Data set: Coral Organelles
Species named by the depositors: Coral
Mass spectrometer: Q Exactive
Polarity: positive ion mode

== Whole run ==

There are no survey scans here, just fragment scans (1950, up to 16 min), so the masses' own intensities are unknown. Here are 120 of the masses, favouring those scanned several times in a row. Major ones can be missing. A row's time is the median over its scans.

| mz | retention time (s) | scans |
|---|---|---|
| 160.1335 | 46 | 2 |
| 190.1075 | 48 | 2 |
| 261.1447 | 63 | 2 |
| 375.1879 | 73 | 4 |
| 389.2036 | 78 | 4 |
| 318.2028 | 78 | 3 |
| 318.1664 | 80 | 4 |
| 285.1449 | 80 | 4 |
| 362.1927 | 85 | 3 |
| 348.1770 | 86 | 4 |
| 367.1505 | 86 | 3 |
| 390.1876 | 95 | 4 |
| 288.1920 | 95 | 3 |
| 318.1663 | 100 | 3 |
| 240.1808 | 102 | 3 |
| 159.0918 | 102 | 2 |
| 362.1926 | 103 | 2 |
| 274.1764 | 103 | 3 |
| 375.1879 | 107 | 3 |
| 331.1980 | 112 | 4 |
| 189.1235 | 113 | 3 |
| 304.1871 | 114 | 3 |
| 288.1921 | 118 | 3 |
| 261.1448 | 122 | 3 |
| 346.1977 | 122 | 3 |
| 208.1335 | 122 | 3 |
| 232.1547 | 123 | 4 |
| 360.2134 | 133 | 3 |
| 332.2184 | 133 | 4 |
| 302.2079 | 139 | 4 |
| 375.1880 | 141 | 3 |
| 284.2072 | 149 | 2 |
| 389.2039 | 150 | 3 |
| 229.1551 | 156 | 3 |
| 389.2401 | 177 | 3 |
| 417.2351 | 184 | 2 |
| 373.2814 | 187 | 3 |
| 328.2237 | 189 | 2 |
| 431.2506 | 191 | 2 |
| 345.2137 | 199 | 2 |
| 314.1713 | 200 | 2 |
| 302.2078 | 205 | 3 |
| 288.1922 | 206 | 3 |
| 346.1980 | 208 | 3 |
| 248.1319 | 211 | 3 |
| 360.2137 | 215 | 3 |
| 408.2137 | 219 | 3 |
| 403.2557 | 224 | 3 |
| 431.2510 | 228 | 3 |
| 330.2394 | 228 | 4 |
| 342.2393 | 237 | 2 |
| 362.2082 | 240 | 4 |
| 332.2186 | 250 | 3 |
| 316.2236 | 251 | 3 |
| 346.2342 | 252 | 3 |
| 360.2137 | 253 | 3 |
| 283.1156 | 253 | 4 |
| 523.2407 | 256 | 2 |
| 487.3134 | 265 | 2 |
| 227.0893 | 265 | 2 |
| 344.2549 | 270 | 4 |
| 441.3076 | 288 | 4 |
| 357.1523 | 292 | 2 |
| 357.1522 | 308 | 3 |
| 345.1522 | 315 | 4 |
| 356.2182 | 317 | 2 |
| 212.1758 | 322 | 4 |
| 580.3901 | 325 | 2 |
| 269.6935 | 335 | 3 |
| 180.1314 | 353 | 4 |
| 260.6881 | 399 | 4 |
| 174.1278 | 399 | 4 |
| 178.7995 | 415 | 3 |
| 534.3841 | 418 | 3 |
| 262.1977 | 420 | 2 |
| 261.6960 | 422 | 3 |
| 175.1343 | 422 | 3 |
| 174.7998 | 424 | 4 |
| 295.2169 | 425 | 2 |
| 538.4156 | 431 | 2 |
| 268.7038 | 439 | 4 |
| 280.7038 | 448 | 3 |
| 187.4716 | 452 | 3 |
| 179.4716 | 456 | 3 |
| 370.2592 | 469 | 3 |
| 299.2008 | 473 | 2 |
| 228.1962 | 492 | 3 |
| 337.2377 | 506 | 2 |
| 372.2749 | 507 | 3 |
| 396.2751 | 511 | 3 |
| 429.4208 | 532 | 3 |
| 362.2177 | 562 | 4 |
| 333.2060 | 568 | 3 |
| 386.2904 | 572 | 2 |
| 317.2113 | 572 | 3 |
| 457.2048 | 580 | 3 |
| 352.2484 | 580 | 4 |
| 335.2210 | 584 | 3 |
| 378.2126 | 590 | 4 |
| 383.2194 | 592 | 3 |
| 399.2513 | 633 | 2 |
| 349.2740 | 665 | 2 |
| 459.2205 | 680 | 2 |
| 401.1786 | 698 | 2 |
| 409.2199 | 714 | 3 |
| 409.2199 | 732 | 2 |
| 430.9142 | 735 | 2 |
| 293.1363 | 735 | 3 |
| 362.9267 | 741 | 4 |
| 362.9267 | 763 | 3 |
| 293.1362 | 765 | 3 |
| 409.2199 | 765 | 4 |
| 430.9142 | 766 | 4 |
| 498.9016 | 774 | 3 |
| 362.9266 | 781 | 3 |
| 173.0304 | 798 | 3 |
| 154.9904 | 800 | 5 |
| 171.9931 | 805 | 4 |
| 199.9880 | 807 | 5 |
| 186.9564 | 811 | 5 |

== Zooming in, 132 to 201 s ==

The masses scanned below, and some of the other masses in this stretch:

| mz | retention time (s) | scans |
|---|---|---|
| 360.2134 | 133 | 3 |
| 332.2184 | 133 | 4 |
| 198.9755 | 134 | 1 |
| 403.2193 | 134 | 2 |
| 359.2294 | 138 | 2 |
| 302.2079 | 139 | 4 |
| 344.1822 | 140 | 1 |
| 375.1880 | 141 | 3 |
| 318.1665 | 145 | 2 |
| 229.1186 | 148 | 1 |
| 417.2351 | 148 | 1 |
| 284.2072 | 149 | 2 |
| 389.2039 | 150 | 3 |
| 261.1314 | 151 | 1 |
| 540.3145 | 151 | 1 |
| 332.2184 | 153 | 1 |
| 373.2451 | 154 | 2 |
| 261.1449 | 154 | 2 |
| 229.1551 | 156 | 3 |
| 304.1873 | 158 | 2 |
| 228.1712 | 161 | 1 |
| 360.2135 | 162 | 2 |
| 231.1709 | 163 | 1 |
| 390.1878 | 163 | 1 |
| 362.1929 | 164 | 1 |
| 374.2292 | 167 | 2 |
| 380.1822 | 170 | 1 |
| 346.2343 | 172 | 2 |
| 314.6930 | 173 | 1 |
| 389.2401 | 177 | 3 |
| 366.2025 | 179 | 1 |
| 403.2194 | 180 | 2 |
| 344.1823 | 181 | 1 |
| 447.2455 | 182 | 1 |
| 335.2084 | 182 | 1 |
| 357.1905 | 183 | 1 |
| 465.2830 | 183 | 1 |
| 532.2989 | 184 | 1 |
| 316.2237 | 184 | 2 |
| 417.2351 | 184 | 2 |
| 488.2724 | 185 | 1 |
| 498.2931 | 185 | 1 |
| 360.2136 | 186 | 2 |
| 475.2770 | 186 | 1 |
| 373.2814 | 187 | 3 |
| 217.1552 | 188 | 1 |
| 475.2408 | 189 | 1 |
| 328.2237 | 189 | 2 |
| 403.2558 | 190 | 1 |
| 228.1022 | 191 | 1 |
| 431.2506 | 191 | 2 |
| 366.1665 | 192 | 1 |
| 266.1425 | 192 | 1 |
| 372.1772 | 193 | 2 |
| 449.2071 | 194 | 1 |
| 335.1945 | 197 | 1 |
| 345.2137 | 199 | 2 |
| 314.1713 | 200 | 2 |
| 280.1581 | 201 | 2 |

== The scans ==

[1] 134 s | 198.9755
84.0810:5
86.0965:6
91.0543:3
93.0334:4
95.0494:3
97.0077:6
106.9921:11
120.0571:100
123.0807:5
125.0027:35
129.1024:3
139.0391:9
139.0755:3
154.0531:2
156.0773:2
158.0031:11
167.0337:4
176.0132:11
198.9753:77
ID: Best ion formula, uncertain: C8H8BrO+. Confidence 0.51.

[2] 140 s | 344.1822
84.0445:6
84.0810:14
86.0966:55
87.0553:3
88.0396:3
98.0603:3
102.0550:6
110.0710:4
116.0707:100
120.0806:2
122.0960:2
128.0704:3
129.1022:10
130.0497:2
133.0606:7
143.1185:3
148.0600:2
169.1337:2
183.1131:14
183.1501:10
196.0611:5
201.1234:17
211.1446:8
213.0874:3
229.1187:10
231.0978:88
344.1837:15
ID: Ion C15H26N3O6+, likely [M+H]+ of C15H25N3O6; structure open. Confidence 0.97. Likely class: Polypeptides.
Possible structures for C15H25N3O6 [M+H]+ (probability):
- Ile-Asp-Pro, CCC(C)C(N)C(=O)NC(CC(=O)O)C(=O)N1CCCC1C(=O)O: 18%
- Leu-Asp-Pro, CC(C)CC(N)C(=O)NC(CC(=O)O)C(=O)N1CCCC1C(=O)O: 17%
- something else: 65%

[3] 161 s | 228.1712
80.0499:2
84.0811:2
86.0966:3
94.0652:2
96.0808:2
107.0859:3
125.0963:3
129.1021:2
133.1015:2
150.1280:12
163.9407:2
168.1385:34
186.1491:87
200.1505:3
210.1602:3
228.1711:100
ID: Best ion formula, uncertain: C11H22N3O2+. Confidence 0.80.

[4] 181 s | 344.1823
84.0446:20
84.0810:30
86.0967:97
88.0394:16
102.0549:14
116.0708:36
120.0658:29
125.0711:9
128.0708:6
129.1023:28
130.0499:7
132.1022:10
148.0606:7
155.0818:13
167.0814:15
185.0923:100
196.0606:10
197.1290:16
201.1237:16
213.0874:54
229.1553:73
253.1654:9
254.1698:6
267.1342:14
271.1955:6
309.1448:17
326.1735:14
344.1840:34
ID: [M+H]+ of C15H25N3O6; a weak lead is Asp-Pro-Ile, CCC(C)C(NC(=O)C1CCCN1C(=O)C(N)CC(=O)O)C(=O)O or something close to it. Confidence 0.52.
Possible structures for C15H25N3O6 [M+H]+ (probability):
- Asp-Pro-Ile, CCC(C)C(NC(=O)C1CCCN1C(=O)C(N)CC(=O)O)C(=O)O: 34%
- Asp-Pro-Leu, CC(C)CC(NC(=O)C1CCCN1C(=O)C(N)CC(=O)O)C(=O)O: 16%
- something else: 50%

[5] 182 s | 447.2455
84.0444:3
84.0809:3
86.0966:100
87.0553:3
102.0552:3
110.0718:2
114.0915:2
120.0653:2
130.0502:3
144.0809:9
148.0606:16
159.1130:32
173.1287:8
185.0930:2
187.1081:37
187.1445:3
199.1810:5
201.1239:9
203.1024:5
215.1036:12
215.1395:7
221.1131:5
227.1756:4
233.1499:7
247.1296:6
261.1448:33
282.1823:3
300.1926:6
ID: Ion C19H35N4O8+, likely [M+H]+ of C19H34N4O8; structure open. Confidence 0.97.

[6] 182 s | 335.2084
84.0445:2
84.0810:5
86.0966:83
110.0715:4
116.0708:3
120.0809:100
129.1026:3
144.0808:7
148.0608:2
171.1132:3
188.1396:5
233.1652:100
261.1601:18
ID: Ion C17H27N4O3+, likely [M+H]+ of C17H26N4O3; structure open. Confidence 1.00. Likely class: Polypeptides.

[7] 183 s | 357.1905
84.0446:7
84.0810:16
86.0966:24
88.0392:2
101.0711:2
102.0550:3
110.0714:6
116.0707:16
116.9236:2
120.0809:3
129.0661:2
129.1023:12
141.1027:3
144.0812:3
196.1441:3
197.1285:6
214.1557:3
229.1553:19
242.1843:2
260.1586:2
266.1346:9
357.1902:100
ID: Elutes with scan 6, and together they fit one molecule, C17H26N4O3, as [M+H]+ there and [M+Na]+ here. That would make the ion C17H26N4NaO3+.

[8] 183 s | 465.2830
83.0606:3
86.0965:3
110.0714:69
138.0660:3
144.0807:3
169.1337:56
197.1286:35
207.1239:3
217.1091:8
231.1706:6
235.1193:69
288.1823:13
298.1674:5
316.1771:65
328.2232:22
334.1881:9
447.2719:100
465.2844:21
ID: Ion C22H37N6O5+, likely [M+H]+ of C22H36N6O5; structure open. Confidence 0.96. Likely class: Polypeptides.

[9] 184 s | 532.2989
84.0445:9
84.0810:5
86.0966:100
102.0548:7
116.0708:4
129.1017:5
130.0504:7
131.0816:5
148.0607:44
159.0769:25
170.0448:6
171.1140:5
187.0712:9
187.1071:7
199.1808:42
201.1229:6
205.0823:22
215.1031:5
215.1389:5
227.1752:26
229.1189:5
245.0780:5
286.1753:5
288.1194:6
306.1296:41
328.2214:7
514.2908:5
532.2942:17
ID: Ion C23H42N5O9+, likely [M+H]+ of C23H41N5O9; structure open. Confidence 1.00. Likely class: Polypeptides.

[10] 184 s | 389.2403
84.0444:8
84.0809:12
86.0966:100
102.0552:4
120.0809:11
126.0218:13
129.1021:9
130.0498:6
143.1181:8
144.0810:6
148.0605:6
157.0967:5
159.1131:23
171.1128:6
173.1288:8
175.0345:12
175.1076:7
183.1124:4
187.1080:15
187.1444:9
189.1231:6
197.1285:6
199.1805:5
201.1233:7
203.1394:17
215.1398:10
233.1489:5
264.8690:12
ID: Best ion formula, uncertain: C17H33N4O6+. Confidence 0.60.

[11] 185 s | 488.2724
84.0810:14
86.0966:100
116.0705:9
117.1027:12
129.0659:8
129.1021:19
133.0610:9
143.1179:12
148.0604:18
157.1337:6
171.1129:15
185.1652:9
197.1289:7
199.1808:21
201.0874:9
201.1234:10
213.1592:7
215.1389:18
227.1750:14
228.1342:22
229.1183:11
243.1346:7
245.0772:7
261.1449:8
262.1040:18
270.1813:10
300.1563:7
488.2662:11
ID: Ion C21H38N5O8+, likely [M+H]+ of C21H37N5O8; structure open. Confidence 0.98.

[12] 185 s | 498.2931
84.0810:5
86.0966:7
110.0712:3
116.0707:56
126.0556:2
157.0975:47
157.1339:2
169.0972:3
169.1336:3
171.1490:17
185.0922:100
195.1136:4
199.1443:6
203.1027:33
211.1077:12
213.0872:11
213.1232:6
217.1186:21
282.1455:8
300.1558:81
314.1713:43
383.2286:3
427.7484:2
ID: Ion C23H40N5O7+, likely [M+H]+ of C23H39N5O7; structure open. Confidence 0.97. Likely class: Polypeptides.

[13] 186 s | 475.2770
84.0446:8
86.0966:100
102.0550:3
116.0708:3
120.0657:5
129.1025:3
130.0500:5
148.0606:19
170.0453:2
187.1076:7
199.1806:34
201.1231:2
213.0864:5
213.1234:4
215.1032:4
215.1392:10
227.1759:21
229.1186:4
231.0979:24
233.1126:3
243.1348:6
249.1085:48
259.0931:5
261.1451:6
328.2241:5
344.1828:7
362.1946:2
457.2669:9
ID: Ion C21H39N4O8+, likely [M+H]+ of C21H38N4O8; structure open. Confidence 0.96.
Possible structures for C21H38N4O8 [M+H]+ (probability):
- CCC(C)C(N)C(=O)NC(CC(C)C)C(=O)NC(C(=O)NC(CCC(=O)O)C(=O)O)C(C)O: 14%
- CCC(C)C(N)C(=O)NC(C(=O)NC(C(=O)NC(CCC(=O)O)C(=O)O)C(C)O)C(C)CC (in silico): 8%
- CCC(C)C(NC(=O)C(N)CC(C)C)C(=O)NC(C(=O)NC(CCC(=O)O)C(=O)O)C(C)O (in silico): 3%
- something else: 75%

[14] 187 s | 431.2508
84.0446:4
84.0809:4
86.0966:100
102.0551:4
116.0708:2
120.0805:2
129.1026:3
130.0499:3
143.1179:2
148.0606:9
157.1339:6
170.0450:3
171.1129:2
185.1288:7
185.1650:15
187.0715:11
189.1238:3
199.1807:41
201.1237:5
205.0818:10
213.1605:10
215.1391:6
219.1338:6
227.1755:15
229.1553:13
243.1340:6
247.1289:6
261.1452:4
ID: Ion C19H35N4O7+, likely [M+H]+ of C19H34N4O7; structure open. Confidence 0.96.

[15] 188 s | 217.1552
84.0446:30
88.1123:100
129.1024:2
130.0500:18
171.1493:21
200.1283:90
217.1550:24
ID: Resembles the [M+H]+ spectrum of Theanine (CCNC(=O)CCC(N)C(=O)O, m/z 175.1077); the precursor differs by +C3H6. Formula C10H20N2O3, [M+H]+. The link is tentative.

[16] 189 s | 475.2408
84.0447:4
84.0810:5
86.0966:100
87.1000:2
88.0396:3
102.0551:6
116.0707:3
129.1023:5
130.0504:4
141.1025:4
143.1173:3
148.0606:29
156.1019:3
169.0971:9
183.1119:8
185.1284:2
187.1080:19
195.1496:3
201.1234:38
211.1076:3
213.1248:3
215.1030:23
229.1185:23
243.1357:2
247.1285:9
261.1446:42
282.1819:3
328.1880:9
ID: Ion C20H35N4O9+, likely [M+H]+ of C20H34N4O9; structure open. Confidence 0.98. Likely class: Polypeptides.

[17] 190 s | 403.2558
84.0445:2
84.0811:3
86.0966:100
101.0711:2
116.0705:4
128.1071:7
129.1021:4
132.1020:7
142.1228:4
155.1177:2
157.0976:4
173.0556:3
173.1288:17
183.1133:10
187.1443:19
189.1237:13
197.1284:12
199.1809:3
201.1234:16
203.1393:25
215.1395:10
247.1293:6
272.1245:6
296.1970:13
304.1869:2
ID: Ion C18H35N4O6+, likely [M+H]+ of C18H34N4O6; structure open. Confidence 0.99. Likely class: Polypeptides.

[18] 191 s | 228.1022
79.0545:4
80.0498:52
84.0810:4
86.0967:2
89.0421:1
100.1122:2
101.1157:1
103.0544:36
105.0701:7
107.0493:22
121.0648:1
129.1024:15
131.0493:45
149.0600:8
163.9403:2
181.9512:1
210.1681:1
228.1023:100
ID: Ion C14H14NO2+, likely [M]+ of C14H14NO2; structure open. Confidence 0.96.
Possible structures for C14H14NO2 [M]+ (probability):
- O=C(O)C(Cc1ccccc1)[n+]1ccccc1 (in silico): 22%
- something else: 78%

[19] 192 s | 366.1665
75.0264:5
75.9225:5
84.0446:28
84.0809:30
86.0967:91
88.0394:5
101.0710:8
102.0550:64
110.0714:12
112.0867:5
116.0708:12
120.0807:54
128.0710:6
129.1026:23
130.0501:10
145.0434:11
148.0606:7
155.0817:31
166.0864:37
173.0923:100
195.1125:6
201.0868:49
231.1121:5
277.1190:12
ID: [M+H]+ of C17H23N3O6; a weak lead is Glu-Ala-Phe, CC(NC(=O)C(N)CCC(=O)O)C(=O)NC(Cc1ccccc1)C(=O)O or something close to it. Confidence 0.52.
Possible structures for C17H23N3O6 [M+H]+ (probability):
- Glu-Ala-Phe, CC(NC(=O)C(N)CCC(=O)O)C(=O)NC(Cc1ccccc1)C(=O)O: 42%
- something else: 58%

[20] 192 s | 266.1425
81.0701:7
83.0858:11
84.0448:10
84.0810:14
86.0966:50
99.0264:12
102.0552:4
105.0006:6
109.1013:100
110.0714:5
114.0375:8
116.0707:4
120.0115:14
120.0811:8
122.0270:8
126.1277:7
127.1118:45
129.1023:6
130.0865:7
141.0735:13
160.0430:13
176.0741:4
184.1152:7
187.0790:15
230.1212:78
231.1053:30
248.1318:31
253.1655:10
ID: Ion C11H24NO4S+, likely [M+H]+ of C11H23NO4S; structure open. Confidence 0.99. Likely class: Carboxylic acids and derivatives.

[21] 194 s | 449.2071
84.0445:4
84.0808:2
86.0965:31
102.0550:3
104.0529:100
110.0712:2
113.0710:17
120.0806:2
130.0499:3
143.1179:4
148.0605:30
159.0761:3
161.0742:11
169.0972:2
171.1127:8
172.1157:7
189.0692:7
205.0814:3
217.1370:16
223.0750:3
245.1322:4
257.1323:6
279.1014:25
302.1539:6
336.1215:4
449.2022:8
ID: Ion C18H33N4O7S+, likely [M+H]+ of C18H32N4O7S; structure open. Confidence 1.00. Likely class: Polypeptides.

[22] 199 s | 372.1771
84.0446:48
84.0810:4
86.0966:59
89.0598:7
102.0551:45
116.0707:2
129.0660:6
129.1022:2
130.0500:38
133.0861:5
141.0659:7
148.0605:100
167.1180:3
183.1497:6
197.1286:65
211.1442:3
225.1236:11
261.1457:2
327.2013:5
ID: Ion C16H26N3O7+, likely [M+H]+ of C16H25N3O7; structure open. Confidence 0.93. Likely class: Polypeptides.
Possible structures (probability):
- CC(C)CC(NC(=O)C1CCC(=O)N1)C(=O)NC(CCC(=O)O)C(=O)O as [M+H]+ (in silico): 15%
- Glu-Leu-Glu, CC(C)CC(NC(=O)C(N)CCC(=O)O)C(=O)NC(CCC(=O)O)C(=O)O as [M+H-H2O]+: 10%
- something else: 75%

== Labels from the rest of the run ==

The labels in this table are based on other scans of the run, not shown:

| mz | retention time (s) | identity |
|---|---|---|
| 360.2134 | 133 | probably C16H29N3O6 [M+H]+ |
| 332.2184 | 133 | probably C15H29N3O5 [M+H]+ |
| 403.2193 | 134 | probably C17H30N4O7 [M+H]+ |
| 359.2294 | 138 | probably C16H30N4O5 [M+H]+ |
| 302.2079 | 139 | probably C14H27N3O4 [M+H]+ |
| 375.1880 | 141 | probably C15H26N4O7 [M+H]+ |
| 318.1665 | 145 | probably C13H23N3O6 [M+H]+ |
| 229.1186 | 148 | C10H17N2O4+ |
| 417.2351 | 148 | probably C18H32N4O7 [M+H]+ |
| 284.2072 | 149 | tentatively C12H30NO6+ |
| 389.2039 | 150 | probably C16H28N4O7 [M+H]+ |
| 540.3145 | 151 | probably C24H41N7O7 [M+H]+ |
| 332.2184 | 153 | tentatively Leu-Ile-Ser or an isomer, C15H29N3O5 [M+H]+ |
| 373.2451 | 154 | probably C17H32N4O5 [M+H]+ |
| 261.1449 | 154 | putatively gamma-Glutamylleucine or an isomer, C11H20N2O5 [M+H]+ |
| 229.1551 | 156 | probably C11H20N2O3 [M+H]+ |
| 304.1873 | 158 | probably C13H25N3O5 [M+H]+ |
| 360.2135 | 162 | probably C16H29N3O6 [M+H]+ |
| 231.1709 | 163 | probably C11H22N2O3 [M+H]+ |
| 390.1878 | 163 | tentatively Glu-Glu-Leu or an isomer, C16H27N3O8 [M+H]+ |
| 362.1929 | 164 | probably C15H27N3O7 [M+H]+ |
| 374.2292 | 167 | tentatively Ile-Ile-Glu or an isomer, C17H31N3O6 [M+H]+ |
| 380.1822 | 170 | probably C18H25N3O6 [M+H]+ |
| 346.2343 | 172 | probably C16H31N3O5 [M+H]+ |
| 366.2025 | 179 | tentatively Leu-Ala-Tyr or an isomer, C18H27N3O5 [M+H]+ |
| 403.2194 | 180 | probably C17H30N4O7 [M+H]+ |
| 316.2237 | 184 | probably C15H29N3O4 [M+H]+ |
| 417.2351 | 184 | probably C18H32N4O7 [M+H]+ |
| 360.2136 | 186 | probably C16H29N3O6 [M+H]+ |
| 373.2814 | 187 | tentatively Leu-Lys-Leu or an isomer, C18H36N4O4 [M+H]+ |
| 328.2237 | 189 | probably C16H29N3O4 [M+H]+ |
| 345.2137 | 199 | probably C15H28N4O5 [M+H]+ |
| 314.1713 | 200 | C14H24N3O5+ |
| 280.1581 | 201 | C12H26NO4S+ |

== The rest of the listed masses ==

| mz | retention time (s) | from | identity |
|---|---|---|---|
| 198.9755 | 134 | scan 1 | tentatively C8H8BrO+ |
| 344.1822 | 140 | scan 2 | probably C15H25N3O6 [M+H]+ |
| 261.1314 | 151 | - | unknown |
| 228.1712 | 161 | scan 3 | tentatively C11H22N3O2+ |
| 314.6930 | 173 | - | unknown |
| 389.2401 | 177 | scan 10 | tentatively C17H33N4O6+ |
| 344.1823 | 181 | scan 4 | tentatively Asp-Pro-Ile or an isomer, C15H25N3O6 [M+H]+ |
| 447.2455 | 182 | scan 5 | probably C19H34N4O8 [M+H]+ |
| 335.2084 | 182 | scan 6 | probably C17H26N4O3 [M+H]+ |
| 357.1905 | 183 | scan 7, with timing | probably [M+Na]+ of the molecule that gives 335.2084 (C17H26N4O3) |
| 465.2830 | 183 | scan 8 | probably C22H36N6O5 [M+H]+ |
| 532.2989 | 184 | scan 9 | probably C23H41N5O9 [M+H]+ |
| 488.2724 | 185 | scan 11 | probably C21H37N5O8 [M+H]+ |
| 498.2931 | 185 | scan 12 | probably C23H39N5O7 [M+H]+ |
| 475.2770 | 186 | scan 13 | probably C21H38N4O8 [M+H]+ |
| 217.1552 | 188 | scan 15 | probably C10H20N2O3 [M+H]+ |
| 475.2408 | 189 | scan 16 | probably C20H34N4O9 [M+H]+ |
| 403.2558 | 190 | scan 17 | probably C18H34N4O6 [M+H]+ |
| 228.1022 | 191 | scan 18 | probably C14H14NO2 [M]+ |
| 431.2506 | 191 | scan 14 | probably C19H34N4O7 [M+H]+ |
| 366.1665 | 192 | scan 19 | tentatively Glu-Ala-Phe or an isomer, C17H23N3O6 [M+H]+ |
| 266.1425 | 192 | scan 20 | probably C11H23NO4S [M+H]+ |
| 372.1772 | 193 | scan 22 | probably C16H25N3O7 [M+H]+ |
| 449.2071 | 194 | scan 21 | probably C18H32N4O7S [M+H]+ |
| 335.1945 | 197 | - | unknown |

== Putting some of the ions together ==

- At 182 s, 2 masses probably come from one molecule, C17H26N4O3: 335.2084 [M+H]+ and 357.1905 [M+Na]+.